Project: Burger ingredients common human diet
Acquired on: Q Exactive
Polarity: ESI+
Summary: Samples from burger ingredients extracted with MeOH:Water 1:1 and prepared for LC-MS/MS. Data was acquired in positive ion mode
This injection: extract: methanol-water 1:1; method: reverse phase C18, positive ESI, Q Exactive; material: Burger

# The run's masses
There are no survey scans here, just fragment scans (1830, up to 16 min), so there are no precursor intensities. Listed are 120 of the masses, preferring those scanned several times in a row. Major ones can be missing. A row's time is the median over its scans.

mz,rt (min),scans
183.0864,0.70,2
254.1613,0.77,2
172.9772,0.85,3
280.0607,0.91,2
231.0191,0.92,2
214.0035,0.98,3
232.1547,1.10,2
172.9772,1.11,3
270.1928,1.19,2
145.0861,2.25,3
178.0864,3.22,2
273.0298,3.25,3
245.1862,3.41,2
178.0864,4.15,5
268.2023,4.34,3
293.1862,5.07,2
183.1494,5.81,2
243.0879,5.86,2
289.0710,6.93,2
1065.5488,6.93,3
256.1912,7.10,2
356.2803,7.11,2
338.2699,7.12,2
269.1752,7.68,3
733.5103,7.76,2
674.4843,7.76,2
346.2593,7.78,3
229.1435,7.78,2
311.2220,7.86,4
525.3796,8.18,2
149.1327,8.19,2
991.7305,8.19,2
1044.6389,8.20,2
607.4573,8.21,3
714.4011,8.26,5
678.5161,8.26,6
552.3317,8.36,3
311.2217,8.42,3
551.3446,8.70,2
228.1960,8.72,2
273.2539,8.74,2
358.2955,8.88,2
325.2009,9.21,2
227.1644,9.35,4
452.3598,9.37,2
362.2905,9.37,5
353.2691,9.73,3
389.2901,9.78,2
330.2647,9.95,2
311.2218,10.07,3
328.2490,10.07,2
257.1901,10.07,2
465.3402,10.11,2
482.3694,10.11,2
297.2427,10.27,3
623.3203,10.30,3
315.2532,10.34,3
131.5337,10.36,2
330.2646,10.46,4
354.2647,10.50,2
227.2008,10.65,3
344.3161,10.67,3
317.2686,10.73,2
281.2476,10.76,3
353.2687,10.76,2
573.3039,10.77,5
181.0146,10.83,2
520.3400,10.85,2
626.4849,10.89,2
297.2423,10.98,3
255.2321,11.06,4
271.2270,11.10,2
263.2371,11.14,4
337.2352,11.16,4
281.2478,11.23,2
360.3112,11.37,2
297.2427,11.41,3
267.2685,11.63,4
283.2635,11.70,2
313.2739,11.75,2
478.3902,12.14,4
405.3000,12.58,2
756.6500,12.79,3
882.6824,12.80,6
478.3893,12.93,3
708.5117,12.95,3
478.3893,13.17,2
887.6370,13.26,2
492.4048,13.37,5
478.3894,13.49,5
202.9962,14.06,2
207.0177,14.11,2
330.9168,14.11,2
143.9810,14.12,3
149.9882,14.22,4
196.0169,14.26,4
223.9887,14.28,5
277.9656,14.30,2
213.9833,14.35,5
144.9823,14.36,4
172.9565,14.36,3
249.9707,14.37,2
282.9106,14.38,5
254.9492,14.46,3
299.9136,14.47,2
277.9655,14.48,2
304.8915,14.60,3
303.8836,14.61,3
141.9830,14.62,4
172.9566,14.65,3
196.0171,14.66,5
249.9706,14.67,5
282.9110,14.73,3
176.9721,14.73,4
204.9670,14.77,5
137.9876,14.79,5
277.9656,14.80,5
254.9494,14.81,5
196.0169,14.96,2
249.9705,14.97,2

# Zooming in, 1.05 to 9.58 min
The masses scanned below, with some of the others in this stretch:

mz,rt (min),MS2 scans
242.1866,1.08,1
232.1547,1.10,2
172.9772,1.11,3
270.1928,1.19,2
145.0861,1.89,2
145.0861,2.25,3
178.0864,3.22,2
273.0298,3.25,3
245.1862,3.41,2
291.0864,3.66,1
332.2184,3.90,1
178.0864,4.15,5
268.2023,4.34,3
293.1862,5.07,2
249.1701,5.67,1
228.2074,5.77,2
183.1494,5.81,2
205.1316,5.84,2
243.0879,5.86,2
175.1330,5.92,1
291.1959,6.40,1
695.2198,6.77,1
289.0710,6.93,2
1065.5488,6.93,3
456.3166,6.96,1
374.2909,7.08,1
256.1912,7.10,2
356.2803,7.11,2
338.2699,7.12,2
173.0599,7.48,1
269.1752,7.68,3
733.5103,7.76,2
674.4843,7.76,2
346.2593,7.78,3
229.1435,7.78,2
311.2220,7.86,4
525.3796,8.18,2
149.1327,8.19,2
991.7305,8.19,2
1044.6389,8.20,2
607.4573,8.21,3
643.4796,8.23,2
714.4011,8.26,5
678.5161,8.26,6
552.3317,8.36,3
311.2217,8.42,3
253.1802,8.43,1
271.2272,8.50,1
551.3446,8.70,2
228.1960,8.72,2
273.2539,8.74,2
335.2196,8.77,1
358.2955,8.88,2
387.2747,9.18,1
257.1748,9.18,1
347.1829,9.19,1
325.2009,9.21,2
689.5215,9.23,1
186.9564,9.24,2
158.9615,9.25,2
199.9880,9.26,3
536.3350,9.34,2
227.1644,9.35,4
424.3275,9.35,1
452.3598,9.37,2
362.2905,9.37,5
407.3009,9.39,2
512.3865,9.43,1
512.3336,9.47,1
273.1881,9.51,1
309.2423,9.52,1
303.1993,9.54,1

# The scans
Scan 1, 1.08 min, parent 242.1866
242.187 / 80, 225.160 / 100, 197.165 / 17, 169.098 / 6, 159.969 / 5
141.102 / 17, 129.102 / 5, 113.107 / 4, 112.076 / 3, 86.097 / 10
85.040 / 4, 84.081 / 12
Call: C12H24N3O2+; most likely C12H23N3O2 as [M+H]+. No structure assigned. Confidence 0.73.
Peak assignments: 84.081 C5H10N+ loss of C7H14N2O2; 85.040 C3H5N2O+ loss of C9H19NO; 86.097 C5H12N+ loss of C7H12N2O2; 113.107 C6H13N2+ loss of C6H11NO2; 129.102 C6H13N2O+ loss of C6H11NO; 141.102 C7H13N2O+ loss of C5H11NO; 169.098 C8H13N2O2+ loss of C4H11N; 197.165 C11H21N2O+ loss of CH3NO; 225.160 C12H21N2O2+ loss of NH3; 242.187 C12H24N3O2+ (precursor)
Chance of each structure for C12H23N3O2 [M+H]+: 3-(4-aminobutyl)-6-(2-methylpropyl)piperazine-2,5-dione, CC(C)CC1NC(=O)C(CCCCN)NC1=O: 0.40; 3-(4-aminobutyl)-6-[(2S)-butan-2-yl]piperazine-2,5-dione, CCC(C)C1NC(=O)C(CCCCN)NC1=O (in silico): 0.10; other: 0.50

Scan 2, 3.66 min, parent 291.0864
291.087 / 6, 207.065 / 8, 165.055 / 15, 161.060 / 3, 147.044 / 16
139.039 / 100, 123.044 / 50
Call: Neutral formula C15H14O6 ([M+H]+); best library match epicatechin, SMILES Oc1cc(O)c2c(c1)OC(c1ccc(O)c(O)c1)C(O)C2. Ambiguous: 3`,4,4`,5,7-Pentahydroxyflavan (Oc1cc(O)c2c(c1)OC(c1ccc(O)c(O)c1)CC2O) fits too.
Peak assignments: 123.044 C7H7O2+ loss of C8H8O4; 139.039 C7H7O3+ loss of C8H8O3; 147.044 C9H7O2+ loss of C6H8O4; 161.060 C10H9O2+ loss of C5H6O4; 165.055 C9H9O3+ loss of C6H6O3; 207.065 C11H11O4+ loss of C4H4O2; 291.087 C15H15O6+ (precursor)

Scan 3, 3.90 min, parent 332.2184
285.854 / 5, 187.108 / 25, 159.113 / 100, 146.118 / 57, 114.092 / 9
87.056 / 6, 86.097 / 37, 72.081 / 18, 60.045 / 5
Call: C15H30N3O5+; most likely C15H29N3O5 as [M+H]+. No structure assigned. Confidence 0.99.
Peak assignments: 60.045 C2H6NO+; 72.081 C4H10N+; 86.097 C5H12N+; 87.056 C3H7N2O+; 114.092 C6H12NO+; 146.118 C7H16NO2+ loss of C8H14N2O3; 159.113 C7H15N2O2+ loss of C8H15NO3; 187.108 C8H15N2O3+ loss of C7H15NO2

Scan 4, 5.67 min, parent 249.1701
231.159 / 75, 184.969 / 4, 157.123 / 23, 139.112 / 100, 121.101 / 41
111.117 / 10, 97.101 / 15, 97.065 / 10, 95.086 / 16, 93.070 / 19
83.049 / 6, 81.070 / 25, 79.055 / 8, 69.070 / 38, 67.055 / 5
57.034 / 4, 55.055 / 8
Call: C12H25O5+; most likely C12H24O5 as [M+H]+. No structure assigned. Confidence 0.99.
Peak assignments: 55.055 C4H7+ loss of C8H18O5; 57.034 C3H5O+ loss of C9H20O4; 67.055 C5H7+; 69.070 C5H9+ loss of C7H16O5; 79.055 C6H7+; 81.070 C6H9+; 83.049 C5H7O+; 93.070 C7H9+; 95.086 C7H11+; 97.065 C6H9O+; 97.101 C7H13+ loss of C5H12O5; 111.117 C8H15+ loss of C4H10O5; 121.101 C9H13+; 139.112 C9H15O+; 157.123 C9H17O2+ loss of C3H8O3; 231.159 C12H23O4+ loss of H2O

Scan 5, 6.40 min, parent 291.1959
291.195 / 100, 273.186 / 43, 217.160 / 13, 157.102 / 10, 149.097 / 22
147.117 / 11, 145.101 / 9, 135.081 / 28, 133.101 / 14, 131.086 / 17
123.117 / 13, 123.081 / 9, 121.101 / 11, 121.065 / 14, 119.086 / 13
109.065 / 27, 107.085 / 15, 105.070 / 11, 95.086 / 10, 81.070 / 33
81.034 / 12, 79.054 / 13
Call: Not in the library, but it fragments like FA 18:4;O offset by -2.0157 = -H2. Likely C18H26O3, observed as [M+H]+. The formula is firmer than the structure.
Peak assignments: 79.054 C6H7+; 81.034 C5H5O+; 81.070 C6H9+; 95.086 C7H11+ loss of C11H16O3; 105.070 C8H9+ loss of C10H18O3; 107.085 C8H11+ loss of C10H16O3; 109.065 C7H9O+ loss of C11H18O2; 119.086 C9H11+ loss of C9H16O3; 121.065 C8H9O+ loss of C10H18O2; 121.101 C9H13+ loss of C9H14O3; 123.081 C8H11O+ loss of C10H16O2; 123.117 C9H15+ loss of C9H12O3; 131.086 C10H11+ loss of C8H16O3; 133.101 C10H13+ loss of C8H14O3; 135.081 C9H11O+ loss of C9H16O2; 145.101 C11H13+ loss of C7H14O3; 147.117 C11H15+ loss of C7H12O3; 149.097 C10H13O+ loss of C8H14O2; 157.102 C12H13+ loss of C6H14O3; 273.186 C18H25O2+ loss of H2O; 291.195 C18H27O3+ (precursor)

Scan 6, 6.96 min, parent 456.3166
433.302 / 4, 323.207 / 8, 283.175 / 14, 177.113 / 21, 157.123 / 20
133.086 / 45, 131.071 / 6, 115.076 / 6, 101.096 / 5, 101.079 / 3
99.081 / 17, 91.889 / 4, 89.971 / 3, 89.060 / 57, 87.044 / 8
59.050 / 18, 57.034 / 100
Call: C21H46NO9+; most likely C21H42O9 as [M+NH4]+. No structure assigned. Confidence 0.97.
Peak assignments: 57.034 C3H5O+; 59.050 C3H7O+; 87.044 C4H7O2+; 89.060 C4H9O2+; 99.081 C6H11O+; 101.096 C6H13O+; 115.076 C6H11O2+; 131.071 C6H11O3+; 133.086 C6H13O3+; 157.123 C9H17O2+; 177.113 C8H17O4+; 283.175 C12H27O7+ loss of C9H19NO2; 323.207 C15H31O7+ loss of C6H15NO2
Chance of each structure for C21H42O9 [M+NH4]+: C=CCOCC(C)OCC(C)OCCOCCOCCOCCOCCOCCO (in silico): 0.17; other: 0.83

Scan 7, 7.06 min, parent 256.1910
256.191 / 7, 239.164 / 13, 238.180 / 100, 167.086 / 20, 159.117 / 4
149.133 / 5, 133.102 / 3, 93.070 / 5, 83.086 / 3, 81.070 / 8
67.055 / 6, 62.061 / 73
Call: Ion formula C14H26NO3+; adduct and structure open. Confidence 0.99.
Peak assignments: 62.061 C2H8NO+ loss of C12H18O2; 67.055 C5H7+ loss of C9H19NO3; 81.070 C6H9+ loss of C8H17NO3; 93.070 C7H9+ loss of C7H17NO3; 149.133 C11H17+ loss of C3H9NO3; 238.180 C14H24NO2+ loss of H2O; 239.164 C14H23O3+ loss of NH3; 256.191 C14H26NO3+ (precursor)

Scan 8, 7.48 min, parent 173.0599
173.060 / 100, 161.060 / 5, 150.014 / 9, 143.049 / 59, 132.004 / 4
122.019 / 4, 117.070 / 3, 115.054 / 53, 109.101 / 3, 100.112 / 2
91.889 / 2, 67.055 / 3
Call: Ion formula C11H9O2+; adduct and structure open. Confidence 1.00.
Peak assignments: 115.054 C9H7+ loss of C2H2O2; 117.070 C9H9+ loss of C2O2; 143.049 C10H7O+ loss of CH2O; 173.060 C11H9O2+ (precursor)

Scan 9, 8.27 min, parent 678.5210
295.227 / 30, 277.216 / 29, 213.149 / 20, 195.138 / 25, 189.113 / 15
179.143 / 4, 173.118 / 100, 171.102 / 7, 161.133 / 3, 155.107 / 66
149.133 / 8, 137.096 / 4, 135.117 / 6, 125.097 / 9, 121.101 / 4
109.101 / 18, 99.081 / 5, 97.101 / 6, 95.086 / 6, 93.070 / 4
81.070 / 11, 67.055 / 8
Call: Fragments with one fitting formula: 173.118 C9H17O3+, 171.102 C9H15O3+, 155.107 C9H15O2+, 149.133 C11H17+, 135.117 C10H15+, 125.097 C8H13O+, 109.101 C8H13+, 97.101 C7H13+, 95.086 C7H11+, 81.070 C6H9+, 67.055 C5H7+. No formula scored well. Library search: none.

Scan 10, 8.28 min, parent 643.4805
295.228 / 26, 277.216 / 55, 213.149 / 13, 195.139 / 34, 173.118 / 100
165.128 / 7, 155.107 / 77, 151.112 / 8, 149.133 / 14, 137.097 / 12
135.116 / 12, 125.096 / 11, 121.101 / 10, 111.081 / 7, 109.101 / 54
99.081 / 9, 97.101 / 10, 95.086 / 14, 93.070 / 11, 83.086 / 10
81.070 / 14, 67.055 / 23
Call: Fragments with one fitting formula: 173.118 C9H17O3+, 165.128 C11H17O+, 155.107 C9H15O2+, 151.112 C10H15O+, 149.133 C11H17+, 137.097 C9H13O+, 125.096 C8H13O+, 121.101 C9H13+, 111.081 C7H11O+, 109.101 C8H13+, 99.081 C6H11O+, 97.101 C7H13+, 95.086 C7H11+, 93.070 C7H9+, 83.086 C6H11+, 81.070 C6H9+, 67.055 C5H7+. Ranked ion formulas (unconfirmed): C36H67O9+, score 0.22. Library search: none.

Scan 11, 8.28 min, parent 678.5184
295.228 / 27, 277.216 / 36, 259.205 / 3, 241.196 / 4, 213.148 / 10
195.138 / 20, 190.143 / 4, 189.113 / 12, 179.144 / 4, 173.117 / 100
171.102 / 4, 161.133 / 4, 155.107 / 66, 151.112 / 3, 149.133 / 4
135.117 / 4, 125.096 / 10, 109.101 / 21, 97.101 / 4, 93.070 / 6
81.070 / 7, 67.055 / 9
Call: Ion formula probably C36H72NO10+. Confidence 0.66.
Peak assignments: 67.055 C5H7+; 81.070 C6H9+; 93.070 C7H9+; 97.101 C7H13+; 109.101 C8H13+; 125.096 C8H13O+; 135.117 C10H15+; 155.107 C9H15O2+; 171.102 C9H15O3+; 173.117 C9H17O3+; 179.144 C12H19O+; 189.113 C9H17O4+; 195.138 C12H19O2+; 213.148 C12H21O3+; 277.216 C18H29O2+; 295.228 C18H31O3+

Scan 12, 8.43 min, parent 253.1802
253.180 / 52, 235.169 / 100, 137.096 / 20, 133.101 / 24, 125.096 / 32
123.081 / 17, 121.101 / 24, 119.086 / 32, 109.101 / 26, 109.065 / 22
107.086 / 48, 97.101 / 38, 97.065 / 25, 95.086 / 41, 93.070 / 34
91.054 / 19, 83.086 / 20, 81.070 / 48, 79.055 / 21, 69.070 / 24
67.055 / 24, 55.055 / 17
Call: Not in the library, but it fragments like FA 18:3;O offset by -42.0470 = -C3H6. Formula C15H24O3, [M+H]+. Most simply C3H6 fewer (shorter chain), position undetermined. Treat the relationship as a lead only.
Peak assignments: 55.055 C4H7+ loss of C11H18O3; 67.055 C5H7+ loss of C10H18O3; 69.070 C5H9+ loss of C10H16O3; 79.055 C6H7+ loss of C9H18O3; 81.070 C6H9+ loss of C9H16O3; 83.086 C6H11+ loss of C9H14O3; 91.054 C7H7+ loss of C8H18O3; 93.070 C7H9+ loss of C8H16O3; 95.086 C7H11+ loss of C8H14O3; 97.065 C6H9O+ loss of C9H16O2; 97.101 C7H13+ loss of C8H12O3; 107.086 C8H11+ loss of C7H14O3; 109.065 C7H9O+ loss of C8H16O2; 109.101 C8H13+ loss of C7H12O3; 119.086 C9H11+ loss of C6H14O3; 121.101 C9H13+ loss of C6H12O3; 123.081 C8H11O+ loss of C7H14O2; 125.096 C8H13O+ loss of C7H12O2; 133.101 C10H13+ loss of C5H12O3; 137.096 C9H13O+ loss of C6H12O2; 235.169 C15H23O2+ loss of H2O; 253.180 C15H25O3+ (precursor)

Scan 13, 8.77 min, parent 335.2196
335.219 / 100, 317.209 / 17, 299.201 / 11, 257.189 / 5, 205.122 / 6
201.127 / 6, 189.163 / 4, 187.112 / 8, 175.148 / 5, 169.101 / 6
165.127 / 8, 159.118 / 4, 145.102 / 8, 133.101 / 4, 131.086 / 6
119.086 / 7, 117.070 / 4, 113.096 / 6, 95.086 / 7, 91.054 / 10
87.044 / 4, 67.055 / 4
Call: Ion formula C18H32NaO4+; adduct and structure open. Another ion of the same compound would help confirm this. Confidence 0.96.
Peak assignments: 67.055 C5H7+; 87.044 C4H7O2+; 91.054 C7H7+; 95.086 C7H11+; 113.096 C7H13O+; 117.070 C9H9+; 119.086 C9H11+; 131.086 C10H11+; 133.101 C10H13+; 145.102 C11H13+; 159.118 C12H15+; 165.127 C11H17O+ loss of C7H15NaO3; 169.101 C13H13+; 175.148 C13H19+; 189.163 C14H21+; 317.209 C18H30NaO3+ loss of H2O; 335.219 C18H32NaO4+ (precursor)

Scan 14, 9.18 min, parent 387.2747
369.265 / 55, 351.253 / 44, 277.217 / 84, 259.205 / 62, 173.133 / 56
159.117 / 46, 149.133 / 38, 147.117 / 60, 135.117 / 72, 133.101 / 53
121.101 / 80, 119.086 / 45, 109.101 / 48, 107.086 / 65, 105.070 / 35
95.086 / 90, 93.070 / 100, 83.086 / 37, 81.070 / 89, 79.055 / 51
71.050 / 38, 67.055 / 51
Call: C21H39O6+; most likely C21H38O6 as [M+H]+. No structure assigned. Confidence 0.88.
Peak assignments: 67.055 C5H7+; 71.050 C4H7O+; 79.055 C6H7+; 81.070 C6H9+; 83.086 C6H11+; 93.070 C7H9+; 95.086 C7H11+; 105.070 C8H9+; 107.086 C8H11+; 109.101 C8H13+; 119.086 C9H11+; 121.101 C9H13+; 133.101 C10H13+; 135.117 C10H15+; 147.117 C11H15+; 149.133 C11H17+; 159.117 C12H15+; 173.133 C13H17+; 259.205 C18H27O+; 277.217 C18H29O2+; 351.253 C21H35O4+ loss of 2 H2O; 369.265 C21H37O5+ loss of H2O

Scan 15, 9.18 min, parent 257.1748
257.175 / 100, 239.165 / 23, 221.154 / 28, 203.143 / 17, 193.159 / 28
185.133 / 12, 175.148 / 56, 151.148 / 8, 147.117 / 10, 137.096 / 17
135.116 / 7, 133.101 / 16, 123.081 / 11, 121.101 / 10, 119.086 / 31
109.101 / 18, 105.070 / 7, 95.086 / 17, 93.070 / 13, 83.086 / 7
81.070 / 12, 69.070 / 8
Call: Tentatively the lipid FA 14:2;O2 (C14H24O4, [M+H]+). Confidence 0.66.
Peak assignments: 69.070 C5H9+ loss of C9H16O4; 81.070 C6H9+ loss of C8H16O4; 83.086 C6H11+ loss of C8H14O4; 93.070 C7H9+ loss of C7H16O4; 95.086 C7H11+ loss of C7H14O4; 105.070 C8H9+; 109.101 C8H13+ loss of C6H12O4; 119.086 C9H11+; 121.101 C9H13+ loss of C5H12O4; 123.081 C8H11O+ loss of C6H14O3; 133.101 C10H13+; 135.116 C10H15+ loss of C4H10O4; 137.096 C9H13O+ loss of C5H12O3; 147.117 C11H15+; 151.148 C11H19+ loss of C3H6O4; 175.148 C13H19+; 185.133 C14H17+; 193.159 C13H21O+ loss of CH2O2 + H2O; 203.143 C14H19O+ loss of 3 H2O; 221.154 C14H21O2+ loss of 2 H2O; 239.165 C14H23O3+ loss of H2O; 257.175 C14H25O4+ (precursor)

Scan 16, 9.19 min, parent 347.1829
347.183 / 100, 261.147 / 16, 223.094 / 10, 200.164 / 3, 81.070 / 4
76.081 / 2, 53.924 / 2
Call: Ion formula probably C18H28NaO5+. A better scan would help confirm this. Confidence 0.86.
Peak assignments: 81.070 C6H9+; 223.094 C10H16NaO4+ loss of C8H12O; 261.147 C14H22NaO3+ loss of C4H6O2; 347.183 C18H28NaO5+ (precursor)
Chance of each structure for C18H28O5 [M+Na]+: C=C1C(C)CC(O)C2(C)C1C(OC)C=C1C(OC)OC(OC)C12: 0.16; other: 0.84

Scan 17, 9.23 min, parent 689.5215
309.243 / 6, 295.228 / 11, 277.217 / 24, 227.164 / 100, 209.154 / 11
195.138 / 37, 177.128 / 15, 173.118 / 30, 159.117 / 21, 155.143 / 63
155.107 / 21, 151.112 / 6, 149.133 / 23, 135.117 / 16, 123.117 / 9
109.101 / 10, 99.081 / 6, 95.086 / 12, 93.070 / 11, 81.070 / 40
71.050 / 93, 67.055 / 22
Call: Ion formula probably C38H73O10+. Confidence 0.75.
Peak assignments: 67.055 C5H7+; 71.050 C4H7O+; 81.070 C6H9+; 93.070 C7H9+; 95.086 C7H11+; 99.081 C6H11O+; 109.101 C8H13+; 123.117 C9H15+; 135.117 C10H15+; 149.133 C11H17+; 151.112 C10H15O+; 155.107 C9H15O2+; 155.143 C10H19O+; 159.117 C12H15+; 173.118 C9H17O3+; 177.128 C12H17O+; 195.138 C12H19O2+; 209.154 C13H21O2+; 227.164 C13H23O3+; 277.217 C18H29O2+; 295.228 C18H31O3+; 309.243 C19H33O3+

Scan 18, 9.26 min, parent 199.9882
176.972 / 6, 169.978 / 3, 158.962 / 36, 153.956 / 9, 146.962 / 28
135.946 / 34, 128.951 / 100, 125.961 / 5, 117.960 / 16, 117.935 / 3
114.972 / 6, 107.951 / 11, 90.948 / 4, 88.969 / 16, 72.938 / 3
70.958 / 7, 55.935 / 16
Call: Likely inorganic or metal-containing ion. Confidence 0.80.

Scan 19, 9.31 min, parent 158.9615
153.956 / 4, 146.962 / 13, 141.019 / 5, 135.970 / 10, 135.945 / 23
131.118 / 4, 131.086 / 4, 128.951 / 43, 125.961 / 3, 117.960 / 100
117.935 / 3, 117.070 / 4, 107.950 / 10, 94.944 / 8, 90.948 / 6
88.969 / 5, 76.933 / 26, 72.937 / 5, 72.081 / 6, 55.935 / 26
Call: Likely salt cluster ion. Confidence 0.80.

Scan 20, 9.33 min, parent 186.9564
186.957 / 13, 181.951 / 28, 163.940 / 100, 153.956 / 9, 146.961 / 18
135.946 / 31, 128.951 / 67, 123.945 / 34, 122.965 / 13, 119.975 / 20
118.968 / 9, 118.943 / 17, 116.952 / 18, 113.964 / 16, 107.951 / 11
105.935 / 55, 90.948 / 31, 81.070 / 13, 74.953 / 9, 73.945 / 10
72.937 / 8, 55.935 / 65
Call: Likely inorganic or metal-containing ion. Confidence 0.80.

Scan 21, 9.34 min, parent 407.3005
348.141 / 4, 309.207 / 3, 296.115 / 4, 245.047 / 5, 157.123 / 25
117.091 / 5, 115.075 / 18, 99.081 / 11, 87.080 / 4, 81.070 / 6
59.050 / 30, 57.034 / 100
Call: [M+H]+ of C21H42O7; best candidate, uncertain: C=CCOCC(C)OCC(C)OCC(C)OCC(C)OCC(C)OCC(C)O. Confidence 0.53.
Peak assignments: 57.034 C3H5O+; 59.050 C3H7O+; 81.070 C6H9+; 99.081 C6H11O+; 115.075 C6H11O2+; 117.091 C6H13O2+; 157.123 C9H17O2+
Chance of each structure for C21H42O7 [M+H]+: C=CCOCC(C)OCC(C)OCC(C)OCC(C)OCC(C)OCC(C)O: 0.53; other: 0.47

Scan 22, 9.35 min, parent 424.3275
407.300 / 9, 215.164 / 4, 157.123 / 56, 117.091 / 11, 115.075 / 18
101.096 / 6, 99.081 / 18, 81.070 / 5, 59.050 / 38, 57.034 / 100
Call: Comes out with scan 21, and the two masses fit one molecule, C21H42O7, as [M+H]+ there and [M+NH4]+ here. Tentatively C=CCOCC(C)OCC(C)OCC(C)OCC(C)OCC(C)OCC(C)O or a related isomer (C21H42O7, [M+NH4]+). Confidence 0.51.
Peak assignments: 57.034 C3H5O+; 59.050 C3H7O+; 81.070 C6H9+; 99.081 C6H11O+; 101.096 C6H13O+; 115.075 C6H11O2+; 117.091 C6H13O2+; 157.123 C9H17O2+; 407.300 C21H43O7+ loss of NH3
Chance of each structure for C21H42O7 [M+NH4]+: C=CCOCC(C)OCC(C)OCC(C)OCC(C)OCC(C)OCC(C)O: 0.47; C=CCOC(C)COC(C)COC(C)COC(C)COC(C)COC(C)CO (in silico): 0.03; other: 0.50

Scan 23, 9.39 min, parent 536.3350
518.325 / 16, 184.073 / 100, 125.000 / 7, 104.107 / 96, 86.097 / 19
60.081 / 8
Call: Tentatively the lipid LPC 18:2;O (C26H50NO8P, [M+H]+). Confidence 0.95.
Peak assignments: 60.081 C3H10N+; 86.097 C5H12N+; 104.107 C5H14NO+; 125.000 C2H6O4P+; 184.073 C5H15NO4P+; 518.325 C26H49NO7P+ loss of H2O

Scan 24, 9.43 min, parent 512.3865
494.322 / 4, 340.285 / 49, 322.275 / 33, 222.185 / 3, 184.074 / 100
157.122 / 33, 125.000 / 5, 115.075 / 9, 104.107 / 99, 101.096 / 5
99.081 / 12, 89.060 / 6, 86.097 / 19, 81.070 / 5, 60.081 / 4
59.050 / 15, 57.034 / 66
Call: Level 4: C29H54NO4P | [M+H]+.
Peak assignments: 57.034 C3H5O+; 59.050 C3H7O+; 60.081 C3H10N+; 81.070 C6H9+; 86.097 C5H12N+; 99.081 C6H11O+; 101.096 C6H13O+; 104.107 C5H14NO+; 125.000 C2H6O4P+; 184.074 C5H15NO4P+

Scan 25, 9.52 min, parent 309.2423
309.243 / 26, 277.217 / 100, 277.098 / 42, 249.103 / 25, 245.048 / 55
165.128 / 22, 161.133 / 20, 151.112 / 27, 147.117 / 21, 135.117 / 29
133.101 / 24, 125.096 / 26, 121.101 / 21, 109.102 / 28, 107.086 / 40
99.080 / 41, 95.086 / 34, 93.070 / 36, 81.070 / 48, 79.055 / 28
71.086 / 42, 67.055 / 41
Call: Ion formula C19H33O3+; adduct and structure open. Confidence 0.98.
Peak assignments: 67.055 C5H7+; 71.086 C5H11+; 79.055 C6H7+; 81.070 C6H9+; 93.070 C7H9+; 95.086 C7H11+; 99.080 C6H11O+; 107.086 C8H11+; 109.102 C8H13+; 121.101 C9H13+ loss of C10H20O3; 125.096 C8H13O+ loss of C11H20O2; 133.101 C10H13+ loss of C9H20O3; 135.117 C10H15+ loss of C9H18O3; 147.117 C11H15+ loss of C8H18O3; 151.112 C10H15O+ loss of C9H18O2; 161.133 C12H17+ loss of C7H16O3; 165.128 C11H17O+ loss of C8H16O2; 277.217 C18H29O2+ loss of CH4O; 309.243 C19H33O3+ (precursor)

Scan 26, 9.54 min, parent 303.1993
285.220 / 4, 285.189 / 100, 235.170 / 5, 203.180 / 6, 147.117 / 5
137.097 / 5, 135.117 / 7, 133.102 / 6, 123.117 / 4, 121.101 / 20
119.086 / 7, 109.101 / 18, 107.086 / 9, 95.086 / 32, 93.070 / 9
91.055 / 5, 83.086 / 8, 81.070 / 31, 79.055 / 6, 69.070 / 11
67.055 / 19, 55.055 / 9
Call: Ion formula probably C16H31O3S+. Confidence 0.56.
Peak assignments: 55.055 C4H7+; 67.055 C5H7+; 69.070 C5H9+; 79.055 C6H7+; 81.070 C6H9+; 83.086 C6H11+; 91.055 C7H7+; 93.070 C7H9+; 95.086 C7H11+; 107.086 C8H11+; 109.101 C8H13+ loss of C8H18O3S; 119.086 C9H11+; 121.101 C9H13+; 133.102 C10H13+; 135.117 C10H15+; 137.097 C9H13O+; 147.117 C11H15+; 203.180 C15H23+; 235.170 C15H23O2+; 285.189 C16H29O2S+ loss of H2O

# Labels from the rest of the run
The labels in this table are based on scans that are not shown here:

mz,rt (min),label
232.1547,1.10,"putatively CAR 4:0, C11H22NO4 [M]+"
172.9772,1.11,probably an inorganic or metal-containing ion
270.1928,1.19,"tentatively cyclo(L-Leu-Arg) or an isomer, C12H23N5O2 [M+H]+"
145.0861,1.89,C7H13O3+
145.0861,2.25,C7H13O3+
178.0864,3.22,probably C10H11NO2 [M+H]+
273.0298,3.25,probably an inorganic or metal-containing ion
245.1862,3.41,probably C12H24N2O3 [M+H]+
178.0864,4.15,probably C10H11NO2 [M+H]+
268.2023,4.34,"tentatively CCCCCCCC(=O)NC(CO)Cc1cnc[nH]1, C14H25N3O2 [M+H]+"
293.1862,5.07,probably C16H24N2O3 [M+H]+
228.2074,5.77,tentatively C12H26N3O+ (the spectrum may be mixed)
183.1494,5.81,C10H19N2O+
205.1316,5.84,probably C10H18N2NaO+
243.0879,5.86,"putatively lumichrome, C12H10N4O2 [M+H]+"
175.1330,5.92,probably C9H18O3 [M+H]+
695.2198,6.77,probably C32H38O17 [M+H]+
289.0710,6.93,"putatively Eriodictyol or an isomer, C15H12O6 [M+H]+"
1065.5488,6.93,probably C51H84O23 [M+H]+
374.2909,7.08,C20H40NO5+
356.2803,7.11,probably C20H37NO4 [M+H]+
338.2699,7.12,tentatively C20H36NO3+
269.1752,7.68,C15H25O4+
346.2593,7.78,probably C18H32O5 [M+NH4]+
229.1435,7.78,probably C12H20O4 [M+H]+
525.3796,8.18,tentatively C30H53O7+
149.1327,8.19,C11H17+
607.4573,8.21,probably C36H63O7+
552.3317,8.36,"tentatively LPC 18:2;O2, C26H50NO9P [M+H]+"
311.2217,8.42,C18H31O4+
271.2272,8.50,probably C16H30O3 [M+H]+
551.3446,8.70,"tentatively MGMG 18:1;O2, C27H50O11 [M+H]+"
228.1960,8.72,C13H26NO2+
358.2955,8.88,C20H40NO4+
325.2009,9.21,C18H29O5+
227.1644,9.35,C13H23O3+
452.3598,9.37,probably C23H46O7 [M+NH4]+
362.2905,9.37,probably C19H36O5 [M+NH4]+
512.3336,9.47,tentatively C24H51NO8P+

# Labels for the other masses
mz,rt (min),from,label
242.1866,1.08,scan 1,probably C12H23N3O2 [M+H]+
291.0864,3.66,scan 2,"putatively epicatechin or an isomer, C15H14O6 [M+H]+"
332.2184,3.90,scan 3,probably C15H29N3O5 [M+H]+
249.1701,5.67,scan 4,probably C12H24O5 [M+H]+
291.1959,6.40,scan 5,probably C18H26O3 [M+H]+
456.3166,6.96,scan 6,probably C21H42O9 [M+NH4]+
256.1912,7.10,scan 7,C14H26NO3+
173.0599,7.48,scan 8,C11H9O2+
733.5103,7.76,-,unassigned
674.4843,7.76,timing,probably [2M+NH4]+ of the molecule that gives 346.2593 (C18H32O5)
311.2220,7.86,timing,probably [M+H-H2O]+ of the molecule that gives 346.2593 (C18H32O5)
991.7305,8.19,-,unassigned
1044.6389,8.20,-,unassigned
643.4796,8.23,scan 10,unassigned
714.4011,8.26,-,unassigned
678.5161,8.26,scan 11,tentatively C36H72NO10+
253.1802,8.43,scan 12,probably C15H24O3 [M+H]+
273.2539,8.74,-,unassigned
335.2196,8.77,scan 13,probably C18H32NaO4+
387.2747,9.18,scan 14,probably C21H38O6 [M+H]+
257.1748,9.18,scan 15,"tentatively FA 14:2;O2, C14H24O4 [M+H]+"
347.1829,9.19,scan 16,tentatively C18H28NaO5+
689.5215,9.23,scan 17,tentatively C38H73O10+
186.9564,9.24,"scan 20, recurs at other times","probably an inorganic or metal-containing ion (perhaps background, or a peak's tail)"
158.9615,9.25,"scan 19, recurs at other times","probably a salt cluster ion (perhaps background, or a peak's tail)"
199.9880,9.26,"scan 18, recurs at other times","probably an inorganic or metal-containing ion (perhaps background, or a peak's tail)"
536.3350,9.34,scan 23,"tentatively LPC 18:2;O, C26H50NO8P [M+H]+"
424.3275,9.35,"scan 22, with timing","probably [M+NH4]+ of the molecule that gives 407.3009 (tentatively C=CCOCC(C)OCC(C)OCC(C)OCC(C)OCC(C)OCC(C)O), usually a lab contaminant"
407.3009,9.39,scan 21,"tentatively C=CCOCC(C)OCC(C)OCC(C)OCC(C)OCC(C)OCC(C)O, C21H42O7 [M+H]+, usually a lab contaminant"
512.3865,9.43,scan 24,probably C29H54NO4P [M+H]+
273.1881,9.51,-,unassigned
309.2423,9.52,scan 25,C19H33O3+
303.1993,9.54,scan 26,tentatively C16H31O3S+

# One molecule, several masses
- At 7.78 min, 3 masses probably come from one molecule, C18H32O5: 346.2593 [M+NH4]+, 311.2220 [M+H-H2O]+ and 674.4843 [2M+NH4]+.
- At 9.39 min, 2 masses probably come from one molecule, tentatively C=CCOCC(C)OCC(C)OCC(C)OCC(C)OCC(C)OCC(C)O (C21H42O7), usually a lab contaminant: 407.3009 [M+H]+ and 424.3275 [M+NH4]+.